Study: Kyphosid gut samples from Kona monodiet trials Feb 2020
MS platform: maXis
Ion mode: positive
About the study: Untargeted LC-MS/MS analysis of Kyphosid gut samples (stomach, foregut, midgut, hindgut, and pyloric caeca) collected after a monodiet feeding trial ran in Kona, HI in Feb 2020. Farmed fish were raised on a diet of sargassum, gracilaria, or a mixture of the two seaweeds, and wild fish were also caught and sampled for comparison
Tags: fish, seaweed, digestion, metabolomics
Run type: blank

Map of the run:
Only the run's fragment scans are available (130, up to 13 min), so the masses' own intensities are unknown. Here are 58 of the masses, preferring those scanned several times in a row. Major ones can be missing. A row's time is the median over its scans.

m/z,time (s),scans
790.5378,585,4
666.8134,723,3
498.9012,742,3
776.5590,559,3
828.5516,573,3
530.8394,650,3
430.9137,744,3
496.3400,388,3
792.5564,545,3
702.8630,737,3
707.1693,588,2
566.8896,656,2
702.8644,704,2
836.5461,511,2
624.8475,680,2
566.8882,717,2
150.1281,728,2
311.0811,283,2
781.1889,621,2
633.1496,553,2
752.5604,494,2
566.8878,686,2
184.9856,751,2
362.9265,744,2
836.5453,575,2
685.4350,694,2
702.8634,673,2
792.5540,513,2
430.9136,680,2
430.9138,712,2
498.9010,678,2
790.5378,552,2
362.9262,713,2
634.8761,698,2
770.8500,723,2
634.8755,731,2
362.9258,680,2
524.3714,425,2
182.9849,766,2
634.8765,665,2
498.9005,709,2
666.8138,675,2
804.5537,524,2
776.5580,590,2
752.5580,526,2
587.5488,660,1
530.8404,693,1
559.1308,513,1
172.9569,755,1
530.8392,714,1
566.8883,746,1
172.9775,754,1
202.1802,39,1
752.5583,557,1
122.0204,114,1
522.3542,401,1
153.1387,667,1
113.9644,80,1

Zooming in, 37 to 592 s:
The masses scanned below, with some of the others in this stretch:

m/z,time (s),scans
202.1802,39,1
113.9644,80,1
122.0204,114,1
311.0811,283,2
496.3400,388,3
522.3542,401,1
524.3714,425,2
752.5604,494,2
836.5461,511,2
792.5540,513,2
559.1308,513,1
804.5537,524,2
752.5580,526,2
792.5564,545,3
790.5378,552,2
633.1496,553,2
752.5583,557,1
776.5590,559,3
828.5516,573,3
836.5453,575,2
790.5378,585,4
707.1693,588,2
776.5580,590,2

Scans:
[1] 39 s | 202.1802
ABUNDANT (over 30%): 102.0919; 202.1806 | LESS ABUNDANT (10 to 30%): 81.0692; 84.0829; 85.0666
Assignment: [M+H]+, C11H23NO2, CC1(C)CC(O)CC(C)(C)N1CCO, 4-Hydroxy-1-(2-hydroxyethyl)-2,2,6,6-tetramethylpiperidine [level 2].
Annotated peaks: 81.0692 = C6H9+; 102.0919 = C5H12NO+ (loss of C6H12O); 202.1806 = C11H24NO2+ (precursor)

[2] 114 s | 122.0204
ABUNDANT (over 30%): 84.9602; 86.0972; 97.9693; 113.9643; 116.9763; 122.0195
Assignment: Likely inorganic or metal-containing ion.

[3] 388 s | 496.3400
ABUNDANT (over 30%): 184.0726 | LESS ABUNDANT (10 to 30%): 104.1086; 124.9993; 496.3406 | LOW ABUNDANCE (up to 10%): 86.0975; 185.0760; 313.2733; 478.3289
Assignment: LPC 16:0, C24H50NO7P, [M+H]+ (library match). The spectrum gives chain length, not branching or attachment site.
Annotated peaks: 124.9993 = C2H6O4P+; 184.0726 = C5H15NO4P+; 313.2733 = C19H37O3+ (loss of C5H14NO4P); 478.3289 = C24H49NO6P+ (loss of H2O); 496.3406 = C24H51NO7P+ (precursor)

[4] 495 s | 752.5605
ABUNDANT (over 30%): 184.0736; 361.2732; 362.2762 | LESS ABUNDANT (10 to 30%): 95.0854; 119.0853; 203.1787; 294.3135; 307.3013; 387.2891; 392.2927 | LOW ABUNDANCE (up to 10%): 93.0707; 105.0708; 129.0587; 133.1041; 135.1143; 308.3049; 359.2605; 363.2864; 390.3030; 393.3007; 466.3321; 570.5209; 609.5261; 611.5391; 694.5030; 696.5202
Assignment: Composition C43H79NO7P+; not identified further.
Annotated peaks: 93.0707 = C7H9+; 95.0854 = C7H11+; 105.0708 = C8H9+; 119.0853 = C9H11+; 184.0736 = C5H15NO4P+; 203.1787 = C15H23+; 307.3013 = C21H39O+; 361.2732 = C23H37O3+; 387.2891 = C25H39O3+; 393.3007 = C24H41O4+; 609.5261 = C41H69O3+; 611.5391 = C41H71O3+ (loss of C2H8NO4P)

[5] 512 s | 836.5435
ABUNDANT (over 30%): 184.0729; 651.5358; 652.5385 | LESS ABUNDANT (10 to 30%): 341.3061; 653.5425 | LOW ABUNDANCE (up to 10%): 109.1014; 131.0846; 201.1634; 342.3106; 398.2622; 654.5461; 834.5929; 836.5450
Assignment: phosphatidylserine; PS 40:6; C46H78NO10P; [M+H]+.
Annotated peaks: 109.1014 = C8H13+; 131.0846 = C10H11+; 201.1634 = C15H21+; 341.3061 = C21H41O3+; 836.5450 = C46H79NO10P+ (precursor)

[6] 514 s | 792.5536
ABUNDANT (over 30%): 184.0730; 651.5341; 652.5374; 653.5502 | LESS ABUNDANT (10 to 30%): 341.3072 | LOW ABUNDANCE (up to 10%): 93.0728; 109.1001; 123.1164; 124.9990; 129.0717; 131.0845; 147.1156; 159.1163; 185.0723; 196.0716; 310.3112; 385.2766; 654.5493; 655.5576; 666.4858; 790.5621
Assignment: Composition C45H79NO8P+; not identified further. Likely class: Glycerophospholipids.
Annotated peaks: 123.1164 = C9H15+; 124.9990 = C2H6O4P+; 159.1163 = C12H15+; 184.0730 = C5H15NO4P+; 310.3112 = C20H40NO+; 341.3072 = C24H39N+•; 651.5341 = C43H71O4+ (loss of C2H8NO4P); 653.5502 = C43H73O4+ (loss of C2H6NO4P); 666.4858 = C38H69NO6P+ (loss of C7H10O2)

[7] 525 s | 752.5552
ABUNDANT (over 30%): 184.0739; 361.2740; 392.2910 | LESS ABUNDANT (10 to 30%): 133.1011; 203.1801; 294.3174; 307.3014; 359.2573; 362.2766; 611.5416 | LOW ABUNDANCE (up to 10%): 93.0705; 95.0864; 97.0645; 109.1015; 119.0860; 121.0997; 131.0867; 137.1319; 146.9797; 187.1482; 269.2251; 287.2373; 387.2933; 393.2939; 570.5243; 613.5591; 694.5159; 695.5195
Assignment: Composition C43H79NO7P+; not identified further.
Annotated peaks: 93.0705 = C7H9+; 95.0864 = C7H11+; 97.0645 = C6H9O+; 109.1015 = C8H13+; 119.0860 = C9H11+; 133.1011 = C10H13+; 137.1319 = C10H17+; 184.0739 = C5H15NO4P+; 187.1482 = C14H19+; 203.1801 = C15H23+; 269.2251 = C20H29+; 287.2373 = C20H31O+; 307.3014 = C21H39O+; 359.2573 = C23H35O3+; 361.2740 = C23H37O3+; 392.2910 = C20H43NO4P+; 570.5243 = C38H68NO2+ (loss of C5H11O5P); 611.5416 = C41H71O3+ (loss of C2H8NO4P); 613.5591 = C41H73O3+ (loss of C2H6NO4P); 694.5159 = C40H73NO6P+ (loss of C3H6O)

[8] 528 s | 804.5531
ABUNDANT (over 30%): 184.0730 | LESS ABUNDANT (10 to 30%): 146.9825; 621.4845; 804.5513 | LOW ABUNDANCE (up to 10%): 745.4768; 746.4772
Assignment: Lipid PC 38:7 (C46H78NO8P, [M+H]+); chains and positions are not fixed.
Annotated peaks: 184.0730 = C5H15NO4P+; 745.4768 = C43H70O8P+ (loss of C3H9N); 746.4772 = C42H69NO8P+ (loss of C4H10); 804.5513 = C46H79NO8P+ (precursor)

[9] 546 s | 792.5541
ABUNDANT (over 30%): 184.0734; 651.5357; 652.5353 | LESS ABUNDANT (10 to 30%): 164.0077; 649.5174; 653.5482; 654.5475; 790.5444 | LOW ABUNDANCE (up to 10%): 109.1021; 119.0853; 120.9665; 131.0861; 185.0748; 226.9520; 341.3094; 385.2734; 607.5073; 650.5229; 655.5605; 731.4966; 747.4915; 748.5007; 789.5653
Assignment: Composition C45H79NO8P+; not identified further. Likely class: Glycerophospholipids.
Annotated peaks: 109.1021 = C8H13+; 119.0853 = C9H11+; 131.0861 = C10H11+; 184.0734 = C5H15NO4P+; 651.5357 = C43H71O4+ (loss of C2H8NO4P); 653.5482 = C43H73O4+ (loss of C2H6NO4P); 654.5475 = C42H72NO4+ (loss of C3H7O4P)

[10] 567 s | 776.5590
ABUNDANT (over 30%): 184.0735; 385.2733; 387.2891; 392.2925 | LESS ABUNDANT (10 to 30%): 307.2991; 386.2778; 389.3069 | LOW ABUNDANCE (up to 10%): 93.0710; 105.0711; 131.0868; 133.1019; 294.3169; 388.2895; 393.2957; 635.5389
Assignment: Composition C45H79NO7P+; not identified further. Likely class: Glycerophospholipids.
Annotated peaks: 133.1019 = C10H13+; 184.0735 = C5H15NO4P+; 294.3169 = C20H40N+; 307.2991 = C21H39O+; 387.2891 = C25H39O3+; 389.3069 = C25H41O3+; 392.2925 = C20H43NO4P+; 635.5389 = C43H71O3+ (loss of C2H8NO4P)

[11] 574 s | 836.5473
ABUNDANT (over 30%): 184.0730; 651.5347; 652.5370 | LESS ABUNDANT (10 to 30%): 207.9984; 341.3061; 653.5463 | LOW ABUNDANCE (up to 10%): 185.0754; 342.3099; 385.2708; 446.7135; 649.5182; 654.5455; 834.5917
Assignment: Fragments are those of a phosphatidylserine. Mass fits PS 40:6, C46H78NO10P, as [M+H]+. Sum composition; the individual chains are not resolved.
Annotated peaks: 341.3061 = C21H41O3+; 385.2708 = C18H42O6P+

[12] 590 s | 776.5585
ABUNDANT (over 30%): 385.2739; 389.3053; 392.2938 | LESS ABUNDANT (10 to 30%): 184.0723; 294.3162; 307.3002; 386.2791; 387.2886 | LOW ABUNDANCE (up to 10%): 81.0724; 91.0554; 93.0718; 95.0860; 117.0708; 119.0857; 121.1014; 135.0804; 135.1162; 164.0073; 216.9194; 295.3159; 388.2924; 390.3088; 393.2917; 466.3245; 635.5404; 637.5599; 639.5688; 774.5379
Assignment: Composition C45H79NO7P+; not identified further.
Annotated peaks: 95.0860 = C7H11+; 117.0708 = C9H9+; 119.0857 = C9H11+; 121.1014 = C9H13+; 135.0804 = C9H11O+; 135.1162 = C10H15+; 294.3162 = C20H40N+; 307.3002 = C21H39O+; 385.2739 = C25H37O3+; 387.2886 = C25H39O3+; 389.3053 = C25H41O3+; 635.5404 = C43H71O3+ (loss of C2H8NO4P); 639.5688 = C43H75O3+ (loss of C2H4NO4P)

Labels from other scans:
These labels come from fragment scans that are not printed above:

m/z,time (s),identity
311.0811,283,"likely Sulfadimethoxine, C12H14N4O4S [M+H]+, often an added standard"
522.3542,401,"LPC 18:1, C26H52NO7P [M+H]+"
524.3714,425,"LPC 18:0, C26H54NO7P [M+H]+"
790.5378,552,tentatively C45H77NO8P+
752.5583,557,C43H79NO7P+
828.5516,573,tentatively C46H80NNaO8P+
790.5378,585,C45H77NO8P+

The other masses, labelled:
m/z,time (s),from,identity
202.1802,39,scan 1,"putatively 4-Hydroxy-1-(2-hydroxyethyl)-2,2,6,6-tetramethylpiperidine, C11H23NO2 [M+H]+, usually a lab contaminant"
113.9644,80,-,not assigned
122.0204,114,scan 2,probably an inorganic or metal-containing ion
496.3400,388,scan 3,"putatively LPC 16:0, C24H50NO7P [M+H]+"
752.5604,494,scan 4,C43H79NO7P+
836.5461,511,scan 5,"PS 40:6, C46H78NO10P [M+H]+"
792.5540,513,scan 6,C45H79NO8P+
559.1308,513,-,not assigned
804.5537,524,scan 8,"PC 38:7, C46H78NO8P [M+H]+"
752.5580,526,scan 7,C43H79NO7P+
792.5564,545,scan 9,C45H79NO8P+
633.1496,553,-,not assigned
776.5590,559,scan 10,C45H79NO7P+
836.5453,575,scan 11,"PS 40:6, C46H78NO10P [M+H]+"
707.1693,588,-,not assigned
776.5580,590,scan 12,C45H79NO7P+